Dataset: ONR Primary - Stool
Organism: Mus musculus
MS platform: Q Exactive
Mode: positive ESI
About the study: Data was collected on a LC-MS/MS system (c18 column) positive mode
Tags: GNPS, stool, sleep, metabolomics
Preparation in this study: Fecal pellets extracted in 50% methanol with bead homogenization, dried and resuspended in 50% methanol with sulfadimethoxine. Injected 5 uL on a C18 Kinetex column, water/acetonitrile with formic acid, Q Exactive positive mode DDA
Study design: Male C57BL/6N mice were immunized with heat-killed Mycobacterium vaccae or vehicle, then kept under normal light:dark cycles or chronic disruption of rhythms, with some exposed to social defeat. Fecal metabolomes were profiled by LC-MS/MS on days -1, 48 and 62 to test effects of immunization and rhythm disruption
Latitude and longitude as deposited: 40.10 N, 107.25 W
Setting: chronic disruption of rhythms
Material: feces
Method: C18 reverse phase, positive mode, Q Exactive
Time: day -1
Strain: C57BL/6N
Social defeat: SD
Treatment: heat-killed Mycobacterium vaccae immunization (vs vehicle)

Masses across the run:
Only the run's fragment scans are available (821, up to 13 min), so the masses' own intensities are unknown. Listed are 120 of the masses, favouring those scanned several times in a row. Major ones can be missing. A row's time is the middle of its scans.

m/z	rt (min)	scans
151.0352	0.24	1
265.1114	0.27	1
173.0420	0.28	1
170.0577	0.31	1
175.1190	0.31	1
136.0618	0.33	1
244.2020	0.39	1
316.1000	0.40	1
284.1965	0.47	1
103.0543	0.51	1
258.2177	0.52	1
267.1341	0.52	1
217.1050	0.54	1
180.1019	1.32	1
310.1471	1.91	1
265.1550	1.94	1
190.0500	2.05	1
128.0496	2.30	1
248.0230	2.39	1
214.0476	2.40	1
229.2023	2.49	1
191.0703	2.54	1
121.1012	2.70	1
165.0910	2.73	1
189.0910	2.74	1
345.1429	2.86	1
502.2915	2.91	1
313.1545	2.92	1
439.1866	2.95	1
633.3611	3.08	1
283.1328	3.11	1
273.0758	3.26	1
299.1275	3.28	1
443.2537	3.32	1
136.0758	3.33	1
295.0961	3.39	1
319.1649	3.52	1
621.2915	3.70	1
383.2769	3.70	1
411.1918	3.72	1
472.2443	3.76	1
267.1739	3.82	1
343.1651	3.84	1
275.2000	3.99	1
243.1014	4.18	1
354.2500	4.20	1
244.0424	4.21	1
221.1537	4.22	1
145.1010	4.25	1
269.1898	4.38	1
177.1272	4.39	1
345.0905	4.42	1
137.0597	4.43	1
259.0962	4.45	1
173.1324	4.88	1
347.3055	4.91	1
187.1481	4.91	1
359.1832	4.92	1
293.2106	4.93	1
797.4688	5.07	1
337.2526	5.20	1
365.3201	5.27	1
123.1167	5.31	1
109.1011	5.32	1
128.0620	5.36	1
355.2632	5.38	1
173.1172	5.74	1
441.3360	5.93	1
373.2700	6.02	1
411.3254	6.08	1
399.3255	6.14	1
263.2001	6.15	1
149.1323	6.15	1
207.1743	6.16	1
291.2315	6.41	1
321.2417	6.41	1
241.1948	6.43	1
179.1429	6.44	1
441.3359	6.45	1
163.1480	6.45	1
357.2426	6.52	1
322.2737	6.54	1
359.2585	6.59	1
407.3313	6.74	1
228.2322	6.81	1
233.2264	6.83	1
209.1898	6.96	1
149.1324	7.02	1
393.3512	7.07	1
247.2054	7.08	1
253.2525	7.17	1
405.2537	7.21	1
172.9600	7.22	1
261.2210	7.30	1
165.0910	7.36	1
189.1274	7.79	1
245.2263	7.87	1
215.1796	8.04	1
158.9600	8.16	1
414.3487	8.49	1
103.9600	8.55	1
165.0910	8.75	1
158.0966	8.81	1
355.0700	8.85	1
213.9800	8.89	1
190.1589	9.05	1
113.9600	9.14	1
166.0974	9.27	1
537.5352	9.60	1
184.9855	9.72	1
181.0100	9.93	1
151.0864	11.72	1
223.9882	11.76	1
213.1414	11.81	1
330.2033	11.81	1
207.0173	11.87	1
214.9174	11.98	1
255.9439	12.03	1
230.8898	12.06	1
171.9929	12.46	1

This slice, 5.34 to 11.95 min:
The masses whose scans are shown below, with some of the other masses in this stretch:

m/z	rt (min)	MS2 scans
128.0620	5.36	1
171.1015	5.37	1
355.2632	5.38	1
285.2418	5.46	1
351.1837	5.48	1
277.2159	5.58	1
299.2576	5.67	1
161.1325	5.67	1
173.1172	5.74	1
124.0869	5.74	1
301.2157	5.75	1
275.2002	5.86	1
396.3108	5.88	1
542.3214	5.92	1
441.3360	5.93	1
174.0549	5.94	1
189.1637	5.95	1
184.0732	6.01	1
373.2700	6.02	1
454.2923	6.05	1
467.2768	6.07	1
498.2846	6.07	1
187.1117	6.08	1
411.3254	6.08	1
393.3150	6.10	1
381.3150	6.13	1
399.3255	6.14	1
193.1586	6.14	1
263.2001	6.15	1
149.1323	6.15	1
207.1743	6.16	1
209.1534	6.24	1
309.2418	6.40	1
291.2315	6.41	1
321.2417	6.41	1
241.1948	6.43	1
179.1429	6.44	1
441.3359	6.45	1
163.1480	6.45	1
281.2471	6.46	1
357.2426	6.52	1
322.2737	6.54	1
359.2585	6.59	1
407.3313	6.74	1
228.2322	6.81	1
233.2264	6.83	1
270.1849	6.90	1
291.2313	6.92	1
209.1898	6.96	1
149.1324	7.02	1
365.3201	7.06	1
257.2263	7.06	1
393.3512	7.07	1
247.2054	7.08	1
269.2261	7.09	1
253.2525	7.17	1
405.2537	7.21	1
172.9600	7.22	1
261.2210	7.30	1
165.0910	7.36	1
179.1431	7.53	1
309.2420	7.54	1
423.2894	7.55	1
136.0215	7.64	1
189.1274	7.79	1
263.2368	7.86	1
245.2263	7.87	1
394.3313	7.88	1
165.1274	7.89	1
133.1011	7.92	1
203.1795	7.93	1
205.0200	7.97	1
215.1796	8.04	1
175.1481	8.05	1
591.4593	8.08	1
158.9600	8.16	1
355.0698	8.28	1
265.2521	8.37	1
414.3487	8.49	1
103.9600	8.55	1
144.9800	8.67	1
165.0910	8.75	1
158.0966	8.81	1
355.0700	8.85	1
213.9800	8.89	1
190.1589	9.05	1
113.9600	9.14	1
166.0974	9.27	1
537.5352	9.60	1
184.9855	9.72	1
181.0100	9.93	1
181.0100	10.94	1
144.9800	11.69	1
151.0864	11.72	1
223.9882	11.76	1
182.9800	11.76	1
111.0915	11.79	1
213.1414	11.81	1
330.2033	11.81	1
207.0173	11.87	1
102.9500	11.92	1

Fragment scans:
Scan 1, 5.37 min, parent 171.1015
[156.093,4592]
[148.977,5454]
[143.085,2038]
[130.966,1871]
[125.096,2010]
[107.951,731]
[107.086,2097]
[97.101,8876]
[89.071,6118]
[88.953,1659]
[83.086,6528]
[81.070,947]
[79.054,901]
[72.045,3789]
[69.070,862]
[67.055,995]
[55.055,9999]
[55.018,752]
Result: Composition C9H15O3+; not identified further. Class: Lactones.
Peak assignments:
  125.096: C8H13O+ loss of CH2O2
  107.086: C8H11+ loss of CH2O2 + H2O
  97.101: C7H13+ loss of C2H2O3
  83.086: C6H11+ loss of C3H4O3
  81.070: C6H9+ loss of C3H6O3
  79.054: C6H7+ loss of C3H8O3
  69.070: C5H9+
  67.055: C5H7+
  55.055: C4H7+
  55.018: C3H3O+

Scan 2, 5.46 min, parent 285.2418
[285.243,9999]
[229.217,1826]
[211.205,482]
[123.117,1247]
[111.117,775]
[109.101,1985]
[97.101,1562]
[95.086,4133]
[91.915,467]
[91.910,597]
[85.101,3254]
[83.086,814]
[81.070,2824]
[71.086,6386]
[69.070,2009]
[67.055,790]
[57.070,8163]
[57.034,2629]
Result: Composition C17H33O3+; not identified further. Class: Glycerolipids.
Peak assignments:
  285.243: C17H33O3+ (precursor)
  229.217: C14H29O2+ loss of C3H4O
  211.205: C14H27O+ loss of C3H6O2
  123.117: C9H15+
  111.117: C8H15+
  109.101: C8H13+
  97.101: C7H13+
  95.086: C7H11+
  85.101: C6H13+
  83.086: C6H11+
  81.070: C6H9+
  71.086: C5H11+
  69.070: C5H9+
  67.055: C5H7+
  57.070: C4H9+
  57.034: C3H5O+

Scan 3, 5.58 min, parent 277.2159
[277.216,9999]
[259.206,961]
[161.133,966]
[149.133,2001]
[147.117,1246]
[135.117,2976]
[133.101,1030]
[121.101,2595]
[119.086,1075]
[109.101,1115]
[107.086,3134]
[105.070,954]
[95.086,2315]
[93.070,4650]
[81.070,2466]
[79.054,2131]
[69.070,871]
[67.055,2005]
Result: Composition C18H29O2+; not identified further.
Peak assignments:
  277.216: C18H29O2+ (precursor)
  259.206: C18H27O+ loss of H2O
  161.133: C12H17+
  149.133: C11H17+
  147.117: C11H15+
  135.117: C10H15+
  133.101: C10H13+
  121.101: C9H13+
  119.086: C9H11+
  109.101: C8H13+
  107.086: C8H11+
  105.070: C8H9+
  95.086: C7H11+
  93.070: C7H9+
  81.070: C6H9+
  79.054: C6H7+
  69.070: C5H9+
  67.055: C5H7+

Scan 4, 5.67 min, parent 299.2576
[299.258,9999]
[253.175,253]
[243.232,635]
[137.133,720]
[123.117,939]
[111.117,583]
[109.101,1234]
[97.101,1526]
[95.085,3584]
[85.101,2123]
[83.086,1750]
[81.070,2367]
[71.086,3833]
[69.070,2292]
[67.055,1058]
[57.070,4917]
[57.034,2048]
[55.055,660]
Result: Composition C18H35O3+; not identified further. Class: Glycerolipids.
Peak assignments:
  299.258: C18H35O3+ (precursor)
  243.232: C15H31O2+ loss of C3H4O
  137.133: C10H17+
  123.117: C9H15+
  111.117: C8H15+
  109.101: C8H13+
  97.101: C7H13+
  95.085: C7H11+
  85.101: C6H13+
  83.086: C6H11+
  81.070: C6H9+
  71.086: C5H11+
  69.070: C5H9+
  67.055: C5H7+
  57.070: C4H9+
  57.034: C3H5O+
  55.055: C4H7+

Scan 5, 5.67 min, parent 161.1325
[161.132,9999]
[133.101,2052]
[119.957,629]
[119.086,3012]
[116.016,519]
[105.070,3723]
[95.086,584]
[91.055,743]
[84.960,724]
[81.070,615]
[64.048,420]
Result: Composition C12H17+; not identified further.
Peak assignments:
  161.132: C12H17+ (precursor)
  133.101: C10H13+ loss of C2H4
  119.086: C9H11+ loss of C3H6
  105.070: C8H9+ loss of C4H8
  95.086: C7H11+ loss of C5H6
  91.055: C7H7+ loss of C5H10
  81.070: C6H9+ loss of C6H8

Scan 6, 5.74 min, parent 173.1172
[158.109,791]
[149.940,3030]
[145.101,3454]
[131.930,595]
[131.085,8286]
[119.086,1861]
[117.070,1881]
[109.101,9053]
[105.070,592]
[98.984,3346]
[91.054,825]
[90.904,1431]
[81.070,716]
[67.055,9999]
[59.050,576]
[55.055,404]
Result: C9H17O3+; most likely C9H16O3 as [M+H]+. No structure assigned.

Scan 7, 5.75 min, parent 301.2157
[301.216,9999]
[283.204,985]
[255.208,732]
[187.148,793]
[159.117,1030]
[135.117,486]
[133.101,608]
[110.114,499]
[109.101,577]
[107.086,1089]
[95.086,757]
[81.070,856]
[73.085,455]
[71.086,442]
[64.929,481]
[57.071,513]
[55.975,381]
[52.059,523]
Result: Composition C20H29O2+; not identified further.
Peak assignments:
  301.216: C20H29O2+ (precursor)
  187.148: C14H19+
  159.117: C12H15+
  135.117: C10H15+
  133.101: C10H13+
  109.101: C8H13+
  107.086: C8H11+
  95.086: C7H11+
  81.070: C6H9+
  71.086: C5H11+
  57.071: C4H9+

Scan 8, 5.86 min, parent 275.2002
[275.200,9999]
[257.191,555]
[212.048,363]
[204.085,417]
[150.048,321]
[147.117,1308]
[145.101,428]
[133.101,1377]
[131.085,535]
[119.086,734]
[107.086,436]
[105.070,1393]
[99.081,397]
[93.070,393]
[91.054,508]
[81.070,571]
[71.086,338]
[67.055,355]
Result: Composition C18H27O2+; not identified further.
Peak assignments:
  275.200: C18H27O2+ (precursor)
  257.191: C18H25O+ loss of H2O
  147.117: C11H15+
  145.101: C11H13+
  133.101: C10H13+
  131.085: C10H11+
  119.086: C9H11+
  107.086: C8H11+
  105.070: C8H9+
  99.081: C6H11O+
  93.070: C7H9+
  91.054: C7H7+
  81.070: C6H9+
  71.086: C5H11+
  67.055: C5H7+

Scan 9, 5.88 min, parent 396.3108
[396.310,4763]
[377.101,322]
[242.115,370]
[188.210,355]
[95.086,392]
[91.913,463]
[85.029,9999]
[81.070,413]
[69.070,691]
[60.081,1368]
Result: Composition C23H42NO4+; not identified further. Class: Fatty Acyls.
Peak assignments:
  396.310: C23H42NO4+ (precursor)
  85.029: C4H5O2+
  81.070: C6H9+
  69.070: C5H9+
  60.081: C3H10N+

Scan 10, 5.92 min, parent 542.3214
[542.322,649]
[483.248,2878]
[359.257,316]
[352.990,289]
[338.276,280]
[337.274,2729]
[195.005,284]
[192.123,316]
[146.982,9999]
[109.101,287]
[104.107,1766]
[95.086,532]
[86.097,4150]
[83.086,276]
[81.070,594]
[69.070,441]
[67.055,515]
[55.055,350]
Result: C26H50NNaO7P+; most likely C26H50NO7P as [M+Na]+. No structure assigned. Class: Glycerophospholipids.
Peak assignments:
  542.322: C26H50NNaO7P+ (precursor)
  483.248: C23H41NaO7P+ loss of C3H9N
  337.274: C21H37O3+
  146.982: C2H5NaO4P+
  104.107: C5H14NO+
  95.086: C7H11+
  86.097: C5H12N+
  81.070: C6H9+
  69.070: C5H9+
  67.055: C5H7+

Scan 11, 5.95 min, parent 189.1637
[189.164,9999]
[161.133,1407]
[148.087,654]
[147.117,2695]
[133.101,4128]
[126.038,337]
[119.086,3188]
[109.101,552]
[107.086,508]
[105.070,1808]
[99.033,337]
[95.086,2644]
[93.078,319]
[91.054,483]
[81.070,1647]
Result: Composition C14H21+; not identified further.
Peak assignments:
  189.164: C14H21+ (precursor)
  161.133: C12H17+ loss of C2H4
  147.117: C11H15+ loss of C3H6
  133.101: C10H13+ loss of C4H8
  119.086: C9H11+ loss of C5H10
  109.101: C8H13+ loss of C6H8
  107.086: C8H11+ loss of C6H10
  105.070: C8H9+ loss of C6H12
  95.086: C7H11+ loss of C7H10
  91.054: C7H7+ loss of C7H14
  81.070: C6H9+

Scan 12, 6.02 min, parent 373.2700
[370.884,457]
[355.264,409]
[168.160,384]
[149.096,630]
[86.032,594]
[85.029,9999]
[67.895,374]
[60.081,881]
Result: Tentative composition C19H37N2O5+.
Peak assignments:
  149.096: C10H13O+
  85.029: C4H5O2+
  60.081: C3H10N+

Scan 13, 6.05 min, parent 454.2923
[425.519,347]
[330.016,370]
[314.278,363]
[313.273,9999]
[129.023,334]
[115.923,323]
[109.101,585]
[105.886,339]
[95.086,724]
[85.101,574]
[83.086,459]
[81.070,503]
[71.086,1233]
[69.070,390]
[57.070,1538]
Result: LPE 16:0, C21H44NO7P, [M+H]+; lysophosphatidylethanolamine by its class-specific fragments.
Peak assignments:
  313.273: C19H37O3+
  109.101: C8H13+
  95.086: C7H11+
  85.101: C6H13+
  83.086: C6H11+
  81.070: C6H9+
  71.086: C5H11+
  57.070: C4H9+

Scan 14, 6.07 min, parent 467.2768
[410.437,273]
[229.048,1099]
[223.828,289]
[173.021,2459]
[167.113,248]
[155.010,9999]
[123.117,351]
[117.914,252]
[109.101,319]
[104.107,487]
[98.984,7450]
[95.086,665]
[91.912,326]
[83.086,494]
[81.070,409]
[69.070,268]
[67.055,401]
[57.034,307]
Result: Composition C22H44O8P+; not identified further. Class: Glycerophospholipids.
Peak assignments:
  229.048: C6H14O7P+
  173.021: C3H10O6P+
  155.010: C3H8O5P+
  98.984: H4O4P+
  95.086: C7H11+
  83.086: C6H11+
  81.070: C6H9+
  67.055: C5H7+

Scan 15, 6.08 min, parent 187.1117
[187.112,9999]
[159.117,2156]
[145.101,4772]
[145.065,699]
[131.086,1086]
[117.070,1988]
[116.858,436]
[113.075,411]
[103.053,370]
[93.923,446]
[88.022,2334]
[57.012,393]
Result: Composition C13H15O+; not identified further.
Peak assignments:
  187.112: C13H15O+ (precursor)
  159.117: C12H15+ loss of CO
  145.101: C11H13+ loss of C2H2O
  145.065: C10H9O+ loss of C3H6
  131.086: C10H11+ loss of C3H4O
  117.070: C9H9+ loss of C4H6O

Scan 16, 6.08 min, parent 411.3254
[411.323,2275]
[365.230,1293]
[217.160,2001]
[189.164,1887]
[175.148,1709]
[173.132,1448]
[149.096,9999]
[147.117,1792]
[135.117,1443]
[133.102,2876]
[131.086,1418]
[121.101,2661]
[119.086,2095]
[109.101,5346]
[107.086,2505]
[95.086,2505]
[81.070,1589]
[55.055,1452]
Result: Composition C28H43O2+; not identified further.
Peak assignments:
  411.323: C28H43O2+ (precursor)
  217.160: C15H21O+
  189.164: C14H21+
  175.148: C13H19+
  173.132: C13H17+
  149.096: C10H13O+
  147.117: C11H15+
  135.117: C10H15+
  133.102: C10H13+
  131.086: C10H11+
  121.101: C9H13+
  119.086: C9H11+
  109.101: C8H13+
  107.086: C8H11+
  95.086: C7H11+
  81.070: C6H9+
  55.055: C4H7+

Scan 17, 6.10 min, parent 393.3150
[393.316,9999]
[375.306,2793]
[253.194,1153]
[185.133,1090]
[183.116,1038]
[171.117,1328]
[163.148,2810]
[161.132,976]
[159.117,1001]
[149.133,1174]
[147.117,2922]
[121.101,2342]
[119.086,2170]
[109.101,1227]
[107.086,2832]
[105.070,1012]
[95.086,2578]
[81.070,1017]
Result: Composition C28H41O+; not identified further.
Peak assignments:
  393.316: C28H41O+ (precursor)
  375.306: C28H39+ loss of H2O
  253.194: C19H25+
  185.133: C14H17+
  183.116: C14H15+
  171.117: C13H15+
  163.148: C12H19+
  161.132: C12H17+
  159.117: C12H15+
  149.133: C11H17+
  147.117: C11H15+
  121.101: C9H13+
  119.086: C9H11+
  109.101: C8H13+
  107.086: C8H11+
  105.070: C8H9+
  95.086: C7H11+
  81.070: C6H9+

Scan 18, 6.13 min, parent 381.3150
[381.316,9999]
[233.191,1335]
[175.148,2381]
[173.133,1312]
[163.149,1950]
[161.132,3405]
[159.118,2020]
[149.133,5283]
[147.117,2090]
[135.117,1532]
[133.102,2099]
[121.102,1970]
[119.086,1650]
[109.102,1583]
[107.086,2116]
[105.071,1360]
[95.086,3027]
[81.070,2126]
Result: Composition C27H41O+; not identified further.
Peak assignments:
  381.316: C27H41O+ (precursor)
  233.191: C16H25O+
  175.148: C13H19+
  173.133: C13H17+
  163.149: C12H19+
  161.132: C12H17+
  159.118: C12H15+
  149.133: C11H17+
  147.117: C11H15+
  135.117: C10H15+
  133.102: C10H13+
  121.102: C9H13+
  119.086: C9H11+
  109.102: C8H13+
  107.086: C8H11+
  105.071: C8H9+
  95.086: C7H11+
  81.070: C6H9+

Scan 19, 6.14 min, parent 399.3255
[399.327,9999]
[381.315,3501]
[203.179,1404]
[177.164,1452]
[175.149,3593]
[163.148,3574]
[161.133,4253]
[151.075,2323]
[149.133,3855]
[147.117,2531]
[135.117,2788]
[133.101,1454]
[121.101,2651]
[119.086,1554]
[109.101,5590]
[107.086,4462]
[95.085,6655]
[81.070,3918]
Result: Composition C27H43O2+; not identified further.
Candidates, with the chance of each:
  0.08 CC(=CCCC(C)C1CCC2C3=CCC4CCCCC4(C)C3CCC21C)C(=O)O as [M+H]+
  0.04 CC1(C)C(=O)CCC2(C)C1CCC1(C)C2CCC2C3CCCC3(C=O)CCC21C as [M+H]+
  0.03 CC(CCCC(=CO)C(=O)O)C1CCC2C3CCC4CCCCC4(C)C3CCC12C as [M+H-H2O]+
  0.85 none of these
Peak assignments:
  399.327: C27H43O2+ (precursor)
  381.315: C27H41O+ loss of H2O
  203.179: C15H23+
  177.164: C13H21+
  175.149: C13H19+
  163.148: C12H19+
  161.133: C12H17+
  151.075: C9H11O2+
  149.133: C11H17+
  147.117: C11H15+
  135.117: C10H15+
  133.101: C10H13+
  121.101: C9H13+
  119.086: C9H11+
  109.101: C8H13+
  107.086: C8H11+
  95.085: C7H11+
  81.070: C6H9+

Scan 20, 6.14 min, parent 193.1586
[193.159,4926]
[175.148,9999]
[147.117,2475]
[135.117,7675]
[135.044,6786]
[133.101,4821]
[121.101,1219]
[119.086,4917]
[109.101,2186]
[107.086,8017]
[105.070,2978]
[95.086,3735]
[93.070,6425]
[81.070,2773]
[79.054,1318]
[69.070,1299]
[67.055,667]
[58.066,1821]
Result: Composition C13H21O+; not identified further.
Peak assignments:
  193.159: C13H21O+ (precursor)
  175.148: C13H19+ loss of H2O
  147.117: C11H15+ loss of C2H6O
  135.117: C10H15+ loss of C3H6O
  133.101: C10H13+ loss of C3H8O
  121.101: C9H13+ loss of C4H8O
  119.086: C9H11+ loss of C4H10O
  109.101: C8H13+ loss of C5H8O
  107.086: C8H11+ loss of C5H10O
  105.070: C8H9+ loss of C5H12O
  95.086: C7H11+ loss of C6H10O
  93.070: C7H9+
  81.070: C6H9+
  79.054: C6H7+
  69.070: C5H9+
  67.055: C5H7+

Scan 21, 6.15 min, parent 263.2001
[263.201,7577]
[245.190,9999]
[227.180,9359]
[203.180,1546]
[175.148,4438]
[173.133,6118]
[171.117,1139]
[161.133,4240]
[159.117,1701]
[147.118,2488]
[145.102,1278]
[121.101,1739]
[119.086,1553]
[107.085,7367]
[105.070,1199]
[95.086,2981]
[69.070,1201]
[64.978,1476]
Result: Composition C17H27O2+; not identified further.
Peak assignments:
  263.201: C17H27O2+ (precursor)
  245.190: C17H25O+ loss of H2O
  227.180: C17H23+ loss of 2 H2O
  203.180: C15H23+ loss of C2H4O2
  175.148: C13H19+ loss of C4H8O2
  173.133: C13H17+ loss of C4H10O2
  161.133: C12H17+
  159.117: C12H15+
  147.118: C11H15+
  145.102: C11H13+
  121.101: C9H13+
  119.086: C9H11+
  107.085: C8H11+
  105.070: C8H9+
  95.086: C7H11+
  69.070: C5H9+

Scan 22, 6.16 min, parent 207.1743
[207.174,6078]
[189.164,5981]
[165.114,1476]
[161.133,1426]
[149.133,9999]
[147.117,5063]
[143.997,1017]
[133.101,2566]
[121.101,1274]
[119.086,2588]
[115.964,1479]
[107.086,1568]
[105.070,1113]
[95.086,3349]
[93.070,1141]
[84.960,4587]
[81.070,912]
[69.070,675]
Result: Composition C14H23O+; not identified further.
Peak assignments:
  207.174: C14H23O+ (precursor)
  189.164: C14H21+ loss of H2O
  161.133: C12H17+ loss of C2H6O
  149.133: C11H17+ loss of C3H6O
  147.117: C11H15+ loss of C3H8O
  133.101: C10H13+ loss of C4H10O
  121.101: C9H13+ loss of C5H10O
  119.086: C9H11+ loss of C5H12O
  107.086: C8H11+
  105.070: C8H9+
  95.086: C7H11+
  93.070: C7H9+
  81.070: C6H9+
  69.070: C5H9+

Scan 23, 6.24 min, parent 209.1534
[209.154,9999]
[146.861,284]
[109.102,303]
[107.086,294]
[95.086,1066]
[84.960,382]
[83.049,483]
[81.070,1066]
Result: Composition C13H21O2+; not identified further.
Candidates for C13H20O2 [M+H]+, with the chance of each:
  0.11 Isobornyl acrylate, C=CC(=O)OC1CC2CCC1(C)C2(C)C
  0.04 7-methyl-4-methylidenetricyclo[4.3.2.01,5]undecane-5,9-diol, C=C1CCC23CCC(C(C)CC2O)C13O
  0.85 none of these
Peak assignments:
  209.154: C13H21O2+ (precursor)
  109.102: C8H13+
  107.086: C8H11+
  95.086: C7H11+
  83.049: C5H7O+
  81.070: C6H9+

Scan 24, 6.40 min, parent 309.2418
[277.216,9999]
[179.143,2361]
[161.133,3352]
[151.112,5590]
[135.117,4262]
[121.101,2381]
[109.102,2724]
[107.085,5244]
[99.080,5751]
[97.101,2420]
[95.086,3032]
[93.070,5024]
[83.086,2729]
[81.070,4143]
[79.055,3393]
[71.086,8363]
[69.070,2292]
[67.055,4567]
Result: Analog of FA 18:3;O; mass difference +14.0157, +CH2. Formula C19H32O3, [M+H]+. Probably one more CH2 (methylated form or homolog); the site is not known. The formula is firmer than the structure.
Peak assignments:
  277.216: C18H29O2+ loss of CH4O
  179.143: C12H19O+
  161.133: C12H17+
  151.112: C10H15O+
  135.117: C10H15+
  121.101: C9H13+
  109.102: C8H13+
  107.085: C8H11+
  99.080: C6H11O+
  97.101: C7H13+
  95.086: C7H11+
  93.070: C7H9+
  83.086: C6H11+
  81.070: C6H9+
  79.055: C6H7+
  71.086: C5H11+
  69.070: C5H9+
  67.055: C5H7+

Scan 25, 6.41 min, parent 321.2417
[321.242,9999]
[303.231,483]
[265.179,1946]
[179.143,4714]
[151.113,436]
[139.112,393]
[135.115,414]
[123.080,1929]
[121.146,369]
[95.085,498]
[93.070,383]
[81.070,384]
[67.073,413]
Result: Composition C20H33O3+; not identified further.
Peak assignments:
  321.242: C20H33O3+ (precursor)
  303.231: C20H31O2+ loss of H2O
  265.179: C16H25O3+ loss of C4H8
  179.143: C12H19O+
  151.113: C10H15O+
  139.112: C9H15O+
  123.080: C8H11O+
  95.085: C7H11+
  93.070: C7H9+
  81.070: C6H9+

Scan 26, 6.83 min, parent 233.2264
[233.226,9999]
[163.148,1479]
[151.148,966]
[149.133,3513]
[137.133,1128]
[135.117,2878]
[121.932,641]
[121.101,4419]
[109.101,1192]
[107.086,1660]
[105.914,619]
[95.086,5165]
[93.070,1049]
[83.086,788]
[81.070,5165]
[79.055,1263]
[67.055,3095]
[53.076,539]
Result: Composition C17H29+; not identified further.
Peak assignments:
  233.226: C17H29+ (precursor)
  163.148: C12H19+ loss of C5H10
  151.148: C11H19+ loss of C6H10
  149.133: C11H17+ loss of C6H12
  137.133: C10H17+ loss of C7H12
  135.117: C10H15+ loss of C7H14
  121.101: C9H13+
  109.101: C8H13+
  107.086: C8H11+
  95.086: C7H11+
  93.070: C7H9+
  83.086: C6H11+
  81.070: C6H9+
  79.055: C6H7+
  67.055: C5H7+

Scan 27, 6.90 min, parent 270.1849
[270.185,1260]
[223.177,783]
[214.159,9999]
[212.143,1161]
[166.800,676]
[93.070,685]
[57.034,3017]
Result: C18H24NO+; most likely C18H23NO as [M+H]+. No structure assigned.
Peak assignments:
  270.185: C18H24NO+ (precursor)
  214.159: C15H20N+ loss of C3H4O
  212.143: C15H18N+ loss of C3H6O
  93.070: C7H9+
  57.034: C3H5O+

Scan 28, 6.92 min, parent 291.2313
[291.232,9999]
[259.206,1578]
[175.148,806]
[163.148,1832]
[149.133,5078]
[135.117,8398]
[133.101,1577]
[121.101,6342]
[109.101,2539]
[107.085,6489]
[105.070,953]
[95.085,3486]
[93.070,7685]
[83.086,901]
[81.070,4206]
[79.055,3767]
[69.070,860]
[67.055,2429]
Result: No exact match. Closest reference: FA 18:4 ethyl ester ([M+H]+ 305.2475), shifted by -14.0157 (-CH2). Formula C19H30O2, [M+H]+. Suggests one CH2 fewer (demethylated form or lower homolog). The scaffold is a hypothesis.
Peak assignments:
  291.232: C19H31O2+ (precursor)
  259.206: C18H27O+ loss of CH4O
  175.148: C13H19+
  163.148: C12H19+
  149.133: C11H17+
  135.117: C10H15+
  133.101: C10H13+
  121.101: C9H13+
  109.101: C8H13+
  107.085: C8H11+
  105.070: C8H9+
  95.085: C7H11+
  93.070: C7H9+
  83.086: C6H11+
  81.070: C6H9+
  79.055: C6H7+
  69.070: C5H9+
  67.055: C5H7+

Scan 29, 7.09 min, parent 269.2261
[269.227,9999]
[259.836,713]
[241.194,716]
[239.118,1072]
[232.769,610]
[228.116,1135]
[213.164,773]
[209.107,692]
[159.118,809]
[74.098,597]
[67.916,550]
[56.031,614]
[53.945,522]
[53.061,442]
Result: Composition C20H29+; not identified further. A better scan would help confirm this.

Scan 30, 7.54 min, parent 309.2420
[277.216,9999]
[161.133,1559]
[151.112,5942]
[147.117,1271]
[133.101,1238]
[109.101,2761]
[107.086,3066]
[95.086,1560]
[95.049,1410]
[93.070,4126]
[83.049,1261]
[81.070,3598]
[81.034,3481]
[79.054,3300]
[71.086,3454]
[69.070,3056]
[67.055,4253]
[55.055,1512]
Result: Tentatively the lipid FA 18:3;O methyl ester (C19H32O3, [M+H]+).
Peak assignments:
  277.216: C18H29O2+ loss of CH4O
  161.133: C12H17+
  151.112: C10H15O+
  147.117: C11H15+
  133.101: C10H13+
  109.101: C8H13+
  107.086: C8H11+
  95.086: C7H11+
  95.049: C6H7O+
  93.070: C7H9+
  83.049: C5H7O+
  81.070: C6H9+
  81.034: C5H5O+
  79.054: C6H7+
  71.086: C5H11+
  69.070: C5H9+
  67.055: C5H7+
  55.055: C4H7+

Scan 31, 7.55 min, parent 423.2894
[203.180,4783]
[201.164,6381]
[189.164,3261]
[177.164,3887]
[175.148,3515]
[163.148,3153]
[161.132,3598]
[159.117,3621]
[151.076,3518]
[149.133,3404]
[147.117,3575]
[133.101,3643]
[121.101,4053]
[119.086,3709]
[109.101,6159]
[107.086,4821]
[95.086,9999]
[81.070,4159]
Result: Composition C28H39O3+; not identified further. Class: Prenol lipids.
Peak assignments:
  203.180: C15H23+
  201.164: C15H21+
  189.164: C14H21+
  177.164: C13H21+
  175.148: C13H19+
  163.148: C12H19+
  161.132: C12H17+
  159.117: C12H15+
  151.076: C9H11O2+
  149.133: C11H17+
  147.117: C11H15+
  133.101: C10H13+
  121.101: C9H13+
  119.086: C9H11+
  109.101: C8H13+
  107.086: C8H11+
  95.086: C7H11+
  81.070: C6H9+

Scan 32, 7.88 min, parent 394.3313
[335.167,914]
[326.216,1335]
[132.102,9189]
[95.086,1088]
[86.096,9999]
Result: [M+H]+ of FA 18:2 amide of leucine, C24H43NO3; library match, given at the level the spectrum supports.
Peak assignments:
  132.102: C6H14NO2+
  95.086: C7H11+
  86.096: C5H12N+

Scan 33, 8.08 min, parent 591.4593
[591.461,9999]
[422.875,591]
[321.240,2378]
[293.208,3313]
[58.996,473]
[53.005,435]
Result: Tentative composition C34H64NaO6+.
Candidates for C34H64O6 [M+Na]+, with the chance of each:
  0.12 4,7-di(nonanoyloxy)heptyl nonanoate, CCCCCCCCC(=O)OCCCC(CCCOC(=O)CCCCCCCC)OC(=O)CCCCCCCC
  0.88 none of these
Peak assignments:
  591.461: C34H64NaO6+ (precursor)
  321.240: C18H34NaO3+
  293.208: C16H30NaO3+

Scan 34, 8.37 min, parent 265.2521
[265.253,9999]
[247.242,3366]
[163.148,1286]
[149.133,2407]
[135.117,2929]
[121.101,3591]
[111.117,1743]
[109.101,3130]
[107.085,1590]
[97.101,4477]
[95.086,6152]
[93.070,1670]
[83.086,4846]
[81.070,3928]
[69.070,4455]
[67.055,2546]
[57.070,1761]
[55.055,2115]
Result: C18H34O2, seen as [M+H-H2O]+: FA 18:1.
Peak assignments:
  265.253: C18H33O+ (precursor)
  247.242: C18H31+ loss of H2O
  163.148: C12H19+
  149.133: C11H17+
  135.117: C10H15+
  121.101: C9H13+
  111.117: C8H15+
  109.101: C8H13+
  107.085: C8H11+
  97.101: C7H13+
  95.086: C7H11+
  93.070: C7H9+
  83.086: C6H11+
  81.070: C6H9+
  69.070: C5H9+
  67.055: C5H7+
  57.070: C4H9+
  55.055: C4H7+

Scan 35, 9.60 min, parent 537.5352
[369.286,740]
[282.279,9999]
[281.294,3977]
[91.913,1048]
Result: C34H69N2O2+; most likely C34H68N2O2 as [M+H]+. No structure assigned.
Candidates for C34H68N2O2 [M+H]+, with the chance of each:
  0.36 N-[2-(hexadecanoylamino)ethyl]hexadecanamide, CCCCCCCCCCCCCCCC(=O)NCCNC(=O)CCCCCCCCCCCCCCC
  0.10 2-hexyl-N-[2-(2-hexyldecanoylamino)ethyl]decanamide, CCCCCCCCC(CCCCCC)C(=O)NCCNC(=O)C(CCCCCC)CCCCCCCC
  0.54 none of these
Peak assignments:
  282.279: C18H36NO+
  281.294: C18H37N2+

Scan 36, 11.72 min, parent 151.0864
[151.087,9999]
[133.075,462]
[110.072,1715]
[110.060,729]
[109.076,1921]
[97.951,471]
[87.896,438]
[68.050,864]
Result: Composition C8H11N2O+; not identified further.
Peak assignments:
  151.087: C8H11N2O+ (precursor)
  133.075: C8H9N2+ loss of H2O
  110.060: C6H8NO+ loss of C2H3N
  109.076: C6H9N2+ loss of C2H2O
  68.050: C4H6N+ loss of C4H5NO

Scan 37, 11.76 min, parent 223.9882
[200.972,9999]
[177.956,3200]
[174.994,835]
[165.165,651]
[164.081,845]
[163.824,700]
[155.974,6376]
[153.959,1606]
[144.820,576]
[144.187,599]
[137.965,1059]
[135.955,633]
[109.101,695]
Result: Reads as inorganic or metal-containing ion.

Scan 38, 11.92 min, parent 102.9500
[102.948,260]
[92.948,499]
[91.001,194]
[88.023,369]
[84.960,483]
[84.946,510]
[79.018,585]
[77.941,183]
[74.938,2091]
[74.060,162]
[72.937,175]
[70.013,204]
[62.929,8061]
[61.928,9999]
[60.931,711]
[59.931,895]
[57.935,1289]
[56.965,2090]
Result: Reads as inorganic or metal-containing ion.

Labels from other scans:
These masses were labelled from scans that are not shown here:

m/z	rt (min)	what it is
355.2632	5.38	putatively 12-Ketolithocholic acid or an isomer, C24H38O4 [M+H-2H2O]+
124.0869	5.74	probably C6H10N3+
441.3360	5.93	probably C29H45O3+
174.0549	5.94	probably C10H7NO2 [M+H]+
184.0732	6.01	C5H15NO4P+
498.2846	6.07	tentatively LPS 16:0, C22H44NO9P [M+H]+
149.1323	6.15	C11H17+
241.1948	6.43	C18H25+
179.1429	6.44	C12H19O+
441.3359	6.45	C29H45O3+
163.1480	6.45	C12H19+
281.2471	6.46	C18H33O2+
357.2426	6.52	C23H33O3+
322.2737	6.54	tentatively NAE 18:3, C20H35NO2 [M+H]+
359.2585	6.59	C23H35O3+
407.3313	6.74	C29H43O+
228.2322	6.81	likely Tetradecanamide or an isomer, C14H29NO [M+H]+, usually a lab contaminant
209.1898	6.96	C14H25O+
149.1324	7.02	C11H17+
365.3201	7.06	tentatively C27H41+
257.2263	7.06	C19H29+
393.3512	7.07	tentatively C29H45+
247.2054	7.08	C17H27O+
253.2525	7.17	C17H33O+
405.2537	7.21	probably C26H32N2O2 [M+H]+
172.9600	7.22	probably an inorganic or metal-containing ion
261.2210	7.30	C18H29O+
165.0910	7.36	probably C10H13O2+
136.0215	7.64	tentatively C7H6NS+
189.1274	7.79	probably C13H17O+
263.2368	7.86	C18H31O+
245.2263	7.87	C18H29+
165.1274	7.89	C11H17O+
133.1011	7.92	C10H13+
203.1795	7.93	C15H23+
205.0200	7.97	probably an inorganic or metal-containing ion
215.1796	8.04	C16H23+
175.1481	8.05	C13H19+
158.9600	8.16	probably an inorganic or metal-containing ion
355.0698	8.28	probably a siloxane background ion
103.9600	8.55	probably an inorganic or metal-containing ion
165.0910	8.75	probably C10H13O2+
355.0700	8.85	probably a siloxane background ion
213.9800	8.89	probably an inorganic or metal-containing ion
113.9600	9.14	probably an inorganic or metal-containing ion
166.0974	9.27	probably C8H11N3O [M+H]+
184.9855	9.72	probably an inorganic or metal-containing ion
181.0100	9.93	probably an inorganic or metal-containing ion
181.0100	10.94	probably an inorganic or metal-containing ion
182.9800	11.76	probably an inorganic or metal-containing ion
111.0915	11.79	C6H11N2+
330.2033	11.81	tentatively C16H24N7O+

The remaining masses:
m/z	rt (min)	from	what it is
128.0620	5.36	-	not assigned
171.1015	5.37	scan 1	C9H15O3+
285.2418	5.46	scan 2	C17H33O3+
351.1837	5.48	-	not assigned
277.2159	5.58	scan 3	C18H29O2+
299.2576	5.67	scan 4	C18H35O3+
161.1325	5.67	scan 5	C12H17+
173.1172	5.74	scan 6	probably C9H16O3 [M+H]+
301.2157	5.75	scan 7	C20H29O2+
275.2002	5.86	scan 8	C18H27O2+
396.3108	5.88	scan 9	C23H42NO4+
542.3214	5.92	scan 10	probably C26H50NO7P [M+Na]+
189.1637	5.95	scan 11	C14H21+
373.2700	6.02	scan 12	tentatively C19H37N2O5+
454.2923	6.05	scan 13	LPE 16:0, C21H44NO7P [M+H]+
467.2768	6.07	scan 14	C22H44O8P+
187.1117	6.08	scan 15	C13H15O+
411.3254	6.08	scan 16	C28H43O2+
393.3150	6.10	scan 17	C28H41O+
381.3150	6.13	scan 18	C27H41O+
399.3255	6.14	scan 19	C27H43O2+
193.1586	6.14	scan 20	C13H21O+
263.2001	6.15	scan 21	C17H27O2+
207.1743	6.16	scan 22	C14H23O+
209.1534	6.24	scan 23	C13H21O2+
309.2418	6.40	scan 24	probably C19H32O3 [M+H]+
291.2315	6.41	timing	probably [M+H-H2O]+ of the molecule that gives 309.2418 (C19H32O3)
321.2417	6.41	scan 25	C20H33O3+
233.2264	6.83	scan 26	C17H29+
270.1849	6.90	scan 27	probably C18H23NO [M+H]+
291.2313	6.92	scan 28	probably C19H30O2 [M+H]+
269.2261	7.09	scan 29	probably C20H29+
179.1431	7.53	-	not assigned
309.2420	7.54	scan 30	tentatively FA 18:3;O methyl ester, C19H32O3 [M+H]+
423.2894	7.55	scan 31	C28H39O3+
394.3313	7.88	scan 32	putatively FA 18:2 amide of leucine, C24H43NO3 [M+H]+
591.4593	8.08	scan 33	tentatively C34H64NaO6+
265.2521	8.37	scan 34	putatively FA 18:1, C18H34O2 [M+H-H2O]+
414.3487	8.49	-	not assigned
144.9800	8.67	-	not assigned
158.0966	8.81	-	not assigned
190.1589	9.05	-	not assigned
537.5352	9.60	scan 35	probably C34H68N2O2 [M+H]+
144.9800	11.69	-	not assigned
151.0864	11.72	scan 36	C8H11N2O+
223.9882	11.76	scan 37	probably an inorganic or metal-containing ion
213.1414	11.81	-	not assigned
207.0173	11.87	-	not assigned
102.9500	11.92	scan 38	probably an inorganic or metal-containing ion

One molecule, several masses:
- At 6.40 min, 2 masses probably come from one molecule, C19H32O3: 309.2418 [M+H]+ and 291.2315 [M+H-H2O]+.